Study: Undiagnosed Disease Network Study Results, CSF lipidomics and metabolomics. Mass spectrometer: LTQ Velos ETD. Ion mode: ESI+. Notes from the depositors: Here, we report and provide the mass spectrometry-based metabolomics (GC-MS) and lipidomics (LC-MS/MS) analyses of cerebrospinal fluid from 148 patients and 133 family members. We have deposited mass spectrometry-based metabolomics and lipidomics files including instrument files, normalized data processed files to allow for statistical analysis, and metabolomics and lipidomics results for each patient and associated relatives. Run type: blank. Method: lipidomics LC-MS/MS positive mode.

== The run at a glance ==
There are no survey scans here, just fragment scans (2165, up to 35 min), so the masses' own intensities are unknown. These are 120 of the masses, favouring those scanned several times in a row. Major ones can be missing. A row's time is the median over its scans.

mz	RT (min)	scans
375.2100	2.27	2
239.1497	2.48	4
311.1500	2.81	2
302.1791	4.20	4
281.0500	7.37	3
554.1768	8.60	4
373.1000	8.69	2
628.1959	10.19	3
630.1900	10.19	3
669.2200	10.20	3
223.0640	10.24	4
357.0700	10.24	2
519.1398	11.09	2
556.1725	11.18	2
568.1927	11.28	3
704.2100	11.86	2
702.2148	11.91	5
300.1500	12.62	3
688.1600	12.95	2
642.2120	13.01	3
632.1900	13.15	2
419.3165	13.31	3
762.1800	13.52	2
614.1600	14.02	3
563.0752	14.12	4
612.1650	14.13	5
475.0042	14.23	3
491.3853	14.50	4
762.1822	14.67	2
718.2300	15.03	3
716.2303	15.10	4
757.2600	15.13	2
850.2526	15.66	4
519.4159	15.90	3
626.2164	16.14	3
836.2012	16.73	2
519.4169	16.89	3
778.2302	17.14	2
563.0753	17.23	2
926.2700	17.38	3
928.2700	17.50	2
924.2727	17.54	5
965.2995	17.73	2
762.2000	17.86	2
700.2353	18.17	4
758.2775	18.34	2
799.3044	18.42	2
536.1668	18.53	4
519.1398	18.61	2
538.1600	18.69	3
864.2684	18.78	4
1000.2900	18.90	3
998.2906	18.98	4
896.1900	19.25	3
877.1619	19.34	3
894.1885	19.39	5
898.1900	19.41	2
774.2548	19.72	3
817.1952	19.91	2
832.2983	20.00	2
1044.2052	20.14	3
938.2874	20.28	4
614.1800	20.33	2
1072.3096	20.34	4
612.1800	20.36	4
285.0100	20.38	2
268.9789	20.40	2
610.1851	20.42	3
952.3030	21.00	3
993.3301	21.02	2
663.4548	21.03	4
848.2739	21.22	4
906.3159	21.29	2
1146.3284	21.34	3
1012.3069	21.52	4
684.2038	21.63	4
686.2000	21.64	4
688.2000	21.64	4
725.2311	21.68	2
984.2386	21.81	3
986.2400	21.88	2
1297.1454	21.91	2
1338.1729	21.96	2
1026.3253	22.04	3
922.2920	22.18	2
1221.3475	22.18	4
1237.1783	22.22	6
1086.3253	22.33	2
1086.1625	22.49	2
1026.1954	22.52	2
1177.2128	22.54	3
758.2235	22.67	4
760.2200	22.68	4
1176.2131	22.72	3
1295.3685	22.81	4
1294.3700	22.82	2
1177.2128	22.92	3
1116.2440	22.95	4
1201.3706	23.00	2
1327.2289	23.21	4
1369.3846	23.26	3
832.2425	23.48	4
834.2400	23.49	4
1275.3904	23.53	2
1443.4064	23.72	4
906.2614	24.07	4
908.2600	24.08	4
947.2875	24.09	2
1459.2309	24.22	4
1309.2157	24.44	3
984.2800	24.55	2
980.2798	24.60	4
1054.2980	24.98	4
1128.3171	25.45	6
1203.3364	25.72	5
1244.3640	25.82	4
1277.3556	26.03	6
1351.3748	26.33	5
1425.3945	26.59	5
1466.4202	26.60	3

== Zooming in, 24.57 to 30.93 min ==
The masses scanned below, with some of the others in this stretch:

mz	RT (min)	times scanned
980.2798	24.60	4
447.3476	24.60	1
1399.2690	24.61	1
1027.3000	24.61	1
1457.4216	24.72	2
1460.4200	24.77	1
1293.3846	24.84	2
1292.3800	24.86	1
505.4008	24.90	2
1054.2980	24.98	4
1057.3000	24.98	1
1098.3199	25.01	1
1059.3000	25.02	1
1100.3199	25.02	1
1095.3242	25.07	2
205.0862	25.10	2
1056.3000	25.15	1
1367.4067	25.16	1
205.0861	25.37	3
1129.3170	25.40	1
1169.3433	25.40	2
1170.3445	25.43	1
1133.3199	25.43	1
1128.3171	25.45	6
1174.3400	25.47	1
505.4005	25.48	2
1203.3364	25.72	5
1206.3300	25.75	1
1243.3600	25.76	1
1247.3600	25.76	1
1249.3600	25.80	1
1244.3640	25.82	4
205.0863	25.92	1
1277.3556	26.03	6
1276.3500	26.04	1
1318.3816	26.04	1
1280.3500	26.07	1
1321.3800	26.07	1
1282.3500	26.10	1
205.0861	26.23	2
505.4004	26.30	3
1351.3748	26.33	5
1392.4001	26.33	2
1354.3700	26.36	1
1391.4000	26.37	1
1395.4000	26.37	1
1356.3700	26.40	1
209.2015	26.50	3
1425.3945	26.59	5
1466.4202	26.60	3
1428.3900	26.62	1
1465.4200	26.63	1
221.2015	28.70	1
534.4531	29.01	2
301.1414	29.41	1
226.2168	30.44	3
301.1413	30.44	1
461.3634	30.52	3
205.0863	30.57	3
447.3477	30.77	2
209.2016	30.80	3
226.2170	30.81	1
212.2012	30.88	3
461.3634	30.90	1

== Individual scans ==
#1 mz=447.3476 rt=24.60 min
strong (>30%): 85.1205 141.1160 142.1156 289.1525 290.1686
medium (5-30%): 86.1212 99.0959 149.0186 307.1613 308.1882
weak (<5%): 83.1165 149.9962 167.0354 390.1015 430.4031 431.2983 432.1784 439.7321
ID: Tentative composition C28H47O4+. A better scan would help confirm this. Some main peaks are unassigned, so the spectrum may be mixed.

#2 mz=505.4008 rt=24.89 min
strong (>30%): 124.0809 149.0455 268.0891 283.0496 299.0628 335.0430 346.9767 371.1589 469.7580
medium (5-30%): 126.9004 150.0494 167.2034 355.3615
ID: Tentative composition C30H53N2O4+. A better scan would help confirm this.

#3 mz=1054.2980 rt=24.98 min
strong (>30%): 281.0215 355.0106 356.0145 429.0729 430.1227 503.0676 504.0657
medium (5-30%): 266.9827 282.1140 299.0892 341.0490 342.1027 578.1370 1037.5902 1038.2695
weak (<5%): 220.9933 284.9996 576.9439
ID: Likely siloxane background ion. A better scan would help confirm this.

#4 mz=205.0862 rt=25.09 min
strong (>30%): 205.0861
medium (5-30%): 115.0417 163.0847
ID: The ion is C12H13O3+. A better scan would help confirm this.

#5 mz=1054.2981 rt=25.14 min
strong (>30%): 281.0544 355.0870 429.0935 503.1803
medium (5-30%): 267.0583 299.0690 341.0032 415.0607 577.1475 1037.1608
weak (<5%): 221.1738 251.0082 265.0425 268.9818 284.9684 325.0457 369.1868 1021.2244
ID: Likely siloxane background ion. A better scan would help confirm this.

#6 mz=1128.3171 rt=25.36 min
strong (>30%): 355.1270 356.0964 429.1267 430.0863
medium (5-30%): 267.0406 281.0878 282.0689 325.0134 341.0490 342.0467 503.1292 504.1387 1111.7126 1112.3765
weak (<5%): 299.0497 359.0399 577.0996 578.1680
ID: Likely siloxane background ion. A better scan would help confirm this.

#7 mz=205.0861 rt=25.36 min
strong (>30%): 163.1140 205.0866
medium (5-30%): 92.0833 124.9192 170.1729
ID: Tentative composition C12H13O3+. A better scan would help confirm this.

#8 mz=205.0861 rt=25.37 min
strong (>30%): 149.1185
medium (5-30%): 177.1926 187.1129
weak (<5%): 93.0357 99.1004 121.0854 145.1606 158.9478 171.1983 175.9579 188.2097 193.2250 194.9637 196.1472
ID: Tentative composition C12H13O3+. A better scan would help confirm this. Some main peaks are unassigned, so the spectrum may be mixed.

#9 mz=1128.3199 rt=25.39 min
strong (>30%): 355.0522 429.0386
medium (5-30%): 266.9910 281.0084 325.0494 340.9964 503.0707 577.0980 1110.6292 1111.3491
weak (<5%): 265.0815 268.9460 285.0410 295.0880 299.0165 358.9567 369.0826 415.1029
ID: Likely siloxane background ion. A better scan would help confirm this.

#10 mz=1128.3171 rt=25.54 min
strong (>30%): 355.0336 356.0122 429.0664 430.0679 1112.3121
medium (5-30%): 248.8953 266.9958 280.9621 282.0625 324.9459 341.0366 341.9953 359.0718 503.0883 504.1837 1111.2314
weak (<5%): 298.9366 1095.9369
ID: Likely siloxane background ion. A better scan would help confirm this.

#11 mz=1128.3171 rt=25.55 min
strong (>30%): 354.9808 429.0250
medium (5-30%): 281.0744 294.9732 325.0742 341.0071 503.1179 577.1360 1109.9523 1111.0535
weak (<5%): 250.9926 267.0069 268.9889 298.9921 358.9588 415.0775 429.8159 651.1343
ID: Likely siloxane background ion. A better scan would help confirm this.

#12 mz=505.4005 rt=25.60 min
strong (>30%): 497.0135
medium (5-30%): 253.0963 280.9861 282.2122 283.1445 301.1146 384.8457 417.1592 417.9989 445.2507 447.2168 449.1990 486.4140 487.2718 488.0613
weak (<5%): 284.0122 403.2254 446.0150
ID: Tentative composition C30H53N2O4+. A better scan would help confirm this. Some main peaks are unassigned, so the spectrum may be mixed.

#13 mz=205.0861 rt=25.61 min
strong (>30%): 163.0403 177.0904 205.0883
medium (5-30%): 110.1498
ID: Tentative composition C12H13O3+.
Peak assignments: m/z 205.0883 C12H13O3+ precursor | m/z 177.0904 C11H13O2+ (loss of CO) | m/z 163.0403 C9H7O3+ (loss of C3H6)
Possible structures for C12H12O3 [M+H]+ (probability): 5-hydroxy-2,2-dimethylchromene-6-carbaldehyde, CC1(C)C=Cc2c(ccc(C=O)c2O)O1 (0.07) | 1-(2,3-dihydro-1,4-benzodioxin-5-yl)but-3-en-1-one, C=CCC(=O)c1cccc2c1OCCO2 (0.04) | not listed (0.89)

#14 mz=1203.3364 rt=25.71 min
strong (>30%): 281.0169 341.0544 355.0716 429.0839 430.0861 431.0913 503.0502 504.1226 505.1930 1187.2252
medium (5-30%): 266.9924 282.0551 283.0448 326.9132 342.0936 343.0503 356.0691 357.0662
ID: Likely siloxane background ion. A better scan would help confirm this.

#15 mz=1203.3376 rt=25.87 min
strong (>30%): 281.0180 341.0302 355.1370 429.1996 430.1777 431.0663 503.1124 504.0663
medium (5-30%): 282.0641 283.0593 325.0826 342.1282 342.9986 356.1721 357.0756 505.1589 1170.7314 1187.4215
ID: Likely siloxane background ion. A better scan would help confirm this.

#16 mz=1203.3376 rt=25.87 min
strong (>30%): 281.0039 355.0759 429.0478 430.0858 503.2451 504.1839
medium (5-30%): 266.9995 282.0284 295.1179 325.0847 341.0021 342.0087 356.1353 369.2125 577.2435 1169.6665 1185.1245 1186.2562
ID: Likely siloxane background ion. A better scan would help confirm this.

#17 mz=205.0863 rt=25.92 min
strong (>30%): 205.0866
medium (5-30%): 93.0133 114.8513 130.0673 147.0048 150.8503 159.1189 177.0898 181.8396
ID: Tentative composition C12H13O3+. A better scan would help confirm this.

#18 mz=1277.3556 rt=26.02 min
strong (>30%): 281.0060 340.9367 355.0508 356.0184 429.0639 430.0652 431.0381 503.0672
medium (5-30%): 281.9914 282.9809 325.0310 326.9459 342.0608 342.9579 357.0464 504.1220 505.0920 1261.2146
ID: Likely siloxane background ion. A better scan would help confirm this.

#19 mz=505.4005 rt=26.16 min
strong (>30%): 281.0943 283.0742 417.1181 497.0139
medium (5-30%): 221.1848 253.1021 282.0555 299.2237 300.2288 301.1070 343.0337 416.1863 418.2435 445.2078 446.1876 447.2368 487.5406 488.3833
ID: Likely siloxane background ion. A better scan would help confirm this.

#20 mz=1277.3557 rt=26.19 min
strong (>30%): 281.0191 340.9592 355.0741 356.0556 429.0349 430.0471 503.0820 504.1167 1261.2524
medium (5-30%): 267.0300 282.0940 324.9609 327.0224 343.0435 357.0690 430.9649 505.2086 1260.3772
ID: Likely siloxane background ion. A better scan would help confirm this.

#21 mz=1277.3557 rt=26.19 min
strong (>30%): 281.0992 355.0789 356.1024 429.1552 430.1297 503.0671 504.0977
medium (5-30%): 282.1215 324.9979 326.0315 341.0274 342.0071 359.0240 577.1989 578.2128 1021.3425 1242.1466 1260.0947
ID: Likely siloxane background ion. A better scan would help confirm this.

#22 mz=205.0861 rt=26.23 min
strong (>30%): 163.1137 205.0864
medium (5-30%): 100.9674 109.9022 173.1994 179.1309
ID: The ion is C12H13O3+. A better scan would help confirm this.

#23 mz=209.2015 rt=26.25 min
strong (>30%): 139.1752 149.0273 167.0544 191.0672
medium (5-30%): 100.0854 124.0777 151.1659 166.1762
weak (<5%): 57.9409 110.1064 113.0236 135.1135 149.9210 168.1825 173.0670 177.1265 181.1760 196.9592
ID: The ion is C13H25N2+. A better scan would help confirm this. Some main peaks are unassigned, so the spectrum may be mixed.

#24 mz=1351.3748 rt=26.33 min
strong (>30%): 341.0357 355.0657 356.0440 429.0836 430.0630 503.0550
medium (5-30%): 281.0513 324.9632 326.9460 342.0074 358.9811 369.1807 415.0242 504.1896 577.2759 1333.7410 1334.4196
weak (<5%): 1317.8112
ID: Likely siloxane background ion. A better scan would help confirm this.

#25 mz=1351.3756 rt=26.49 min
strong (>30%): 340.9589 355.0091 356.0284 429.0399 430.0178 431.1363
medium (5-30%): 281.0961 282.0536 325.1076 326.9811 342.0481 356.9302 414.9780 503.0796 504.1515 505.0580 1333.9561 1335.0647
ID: Likely siloxane background ion. A better scan would help confirm this.

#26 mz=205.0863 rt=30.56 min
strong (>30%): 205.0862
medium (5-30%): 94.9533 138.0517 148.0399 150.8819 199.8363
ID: Tentative composition C12H13O3+. A better scan would help confirm this.

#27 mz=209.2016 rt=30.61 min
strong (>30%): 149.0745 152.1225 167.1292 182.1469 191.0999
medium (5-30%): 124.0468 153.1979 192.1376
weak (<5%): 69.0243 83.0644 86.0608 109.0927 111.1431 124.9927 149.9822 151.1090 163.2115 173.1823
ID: The ion is C13H25N2+. A better scan would help confirm this. Some main peaks are unassigned, so the spectrum may be mixed.

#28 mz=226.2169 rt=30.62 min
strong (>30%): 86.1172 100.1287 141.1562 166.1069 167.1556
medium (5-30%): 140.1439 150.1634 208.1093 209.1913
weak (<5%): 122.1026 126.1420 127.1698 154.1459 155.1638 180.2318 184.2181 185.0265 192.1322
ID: Tentative composition C14H28NO+. A better scan would help confirm this. Some main peaks are unassigned, so the spectrum may be mixed.

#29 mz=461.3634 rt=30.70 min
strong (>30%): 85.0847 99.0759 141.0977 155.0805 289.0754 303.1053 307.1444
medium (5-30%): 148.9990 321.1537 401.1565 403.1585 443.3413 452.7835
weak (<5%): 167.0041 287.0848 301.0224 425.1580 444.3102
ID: Tentative composition C29H49O4+. Another ion of the same compound would help confirm this. Some main peaks are unassigned, so the spectrum may be mixed.

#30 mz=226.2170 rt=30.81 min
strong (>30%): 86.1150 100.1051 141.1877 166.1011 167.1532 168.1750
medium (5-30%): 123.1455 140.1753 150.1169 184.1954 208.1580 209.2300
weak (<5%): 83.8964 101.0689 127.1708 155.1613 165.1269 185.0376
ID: Tentative composition C14H28NO+. A better scan would help confirm this. Some main peaks are unassigned, so the spectrum may be mixed.

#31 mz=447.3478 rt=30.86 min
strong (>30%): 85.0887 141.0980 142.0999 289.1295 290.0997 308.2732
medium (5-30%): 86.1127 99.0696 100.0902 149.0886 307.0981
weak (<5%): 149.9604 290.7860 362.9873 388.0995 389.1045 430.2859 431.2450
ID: Tentative composition C28H47O4+. A better scan would help confirm this. Some main peaks are unassigned, so the spectrum may be mixed.

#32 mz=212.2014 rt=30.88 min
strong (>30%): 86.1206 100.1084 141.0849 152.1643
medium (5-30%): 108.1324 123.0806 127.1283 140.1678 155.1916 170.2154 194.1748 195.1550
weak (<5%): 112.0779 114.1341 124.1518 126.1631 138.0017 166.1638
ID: Tentative composition C13H26NO+. A better scan would help confirm this. Some main peaks are unassigned, so the spectrum may be mixed.

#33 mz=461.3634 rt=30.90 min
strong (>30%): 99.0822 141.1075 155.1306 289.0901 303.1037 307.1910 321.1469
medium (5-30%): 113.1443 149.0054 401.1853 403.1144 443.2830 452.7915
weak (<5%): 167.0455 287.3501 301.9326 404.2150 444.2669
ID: Tentative composition C29H49O4+. Another ion of the same compound would help confirm this. Some main peaks are unassigned, so the spectrum may be mixed.

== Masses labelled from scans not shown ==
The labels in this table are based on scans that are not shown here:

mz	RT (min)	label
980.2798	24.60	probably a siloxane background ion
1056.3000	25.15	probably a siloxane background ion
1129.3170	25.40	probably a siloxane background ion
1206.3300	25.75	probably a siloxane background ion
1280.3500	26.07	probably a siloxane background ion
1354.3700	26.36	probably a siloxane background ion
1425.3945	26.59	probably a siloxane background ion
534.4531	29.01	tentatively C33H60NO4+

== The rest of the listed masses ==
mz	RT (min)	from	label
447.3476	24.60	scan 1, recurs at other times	tentatively C28H47O4+ (the spectrum may be mixed) (perhaps background, or a peak's tail)
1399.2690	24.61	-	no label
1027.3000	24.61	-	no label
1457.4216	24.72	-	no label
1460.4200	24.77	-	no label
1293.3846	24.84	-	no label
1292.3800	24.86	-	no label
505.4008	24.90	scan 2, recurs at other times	tentatively C30H53N2O4+ (perhaps background, or a peak's tail)
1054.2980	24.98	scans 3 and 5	probably a siloxane background ion
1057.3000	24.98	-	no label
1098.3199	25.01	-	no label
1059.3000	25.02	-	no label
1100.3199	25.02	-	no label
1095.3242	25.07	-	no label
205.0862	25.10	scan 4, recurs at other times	probably C12H13O3+ (perhaps background, or a peak's tail)
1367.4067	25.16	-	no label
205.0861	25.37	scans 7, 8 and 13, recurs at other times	tentatively C12H13O3+ (perhaps background, or a peak's tail)
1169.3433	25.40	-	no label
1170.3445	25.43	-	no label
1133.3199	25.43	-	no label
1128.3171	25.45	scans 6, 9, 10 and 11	probably a siloxane background ion
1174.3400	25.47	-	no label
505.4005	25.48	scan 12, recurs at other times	tentatively C30H53N2O4+ (the spectrum may be mixed) (perhaps background, or a peak's tail)
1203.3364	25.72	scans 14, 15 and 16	probably a siloxane background ion
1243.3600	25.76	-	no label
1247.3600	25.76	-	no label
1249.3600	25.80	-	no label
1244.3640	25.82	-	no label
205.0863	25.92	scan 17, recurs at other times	tentatively C12H13O3+ (perhaps background, or a peak's tail)
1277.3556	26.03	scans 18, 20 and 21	probably a siloxane background ion
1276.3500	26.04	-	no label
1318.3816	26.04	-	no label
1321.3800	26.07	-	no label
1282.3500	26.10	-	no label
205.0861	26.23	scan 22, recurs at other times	probably C12H13O3+ (perhaps background, or a peak's tail)
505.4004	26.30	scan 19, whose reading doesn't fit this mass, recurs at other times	no label (perhaps background, or a peak's tail)
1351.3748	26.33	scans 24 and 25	probably a siloxane background ion
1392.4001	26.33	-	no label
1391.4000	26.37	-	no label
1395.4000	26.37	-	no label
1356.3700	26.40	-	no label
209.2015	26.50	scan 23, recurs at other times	probably C13H25N2+ (the spectrum may be mixed) (perhaps background, or a peak's tail)
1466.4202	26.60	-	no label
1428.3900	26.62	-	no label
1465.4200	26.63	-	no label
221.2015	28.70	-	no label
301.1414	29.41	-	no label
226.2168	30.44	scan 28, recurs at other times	tentatively C14H28NO+ (the spectrum may be mixed) (perhaps background, or a peak's tail)
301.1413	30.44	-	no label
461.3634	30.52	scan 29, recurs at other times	tentatively C29H49O4+ (the spectrum may be mixed) (perhaps background, or a peak's tail)
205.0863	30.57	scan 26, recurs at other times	tentatively C12H13O3+ (perhaps background, or a peak's tail)
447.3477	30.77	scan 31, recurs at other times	tentatively C28H47O4+ (the spectrum may be mixed) (perhaps background, or a peak's tail)
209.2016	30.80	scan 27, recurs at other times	probably C13H25N2+ (the spectrum may be mixed) (perhaps background, or a peak's tail)
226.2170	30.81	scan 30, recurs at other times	tentatively C14H28NO+ (the spectrum may be mixed) (perhaps background, or a peak's tail)
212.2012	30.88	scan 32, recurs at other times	tentatively C13H26NO+ (the spectrum may be mixed) (perhaps background, or a peak's tail)
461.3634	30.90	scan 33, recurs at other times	tentatively C29H49O4+ (the spectrum may be mixed) (perhaps background, or a peak's tail)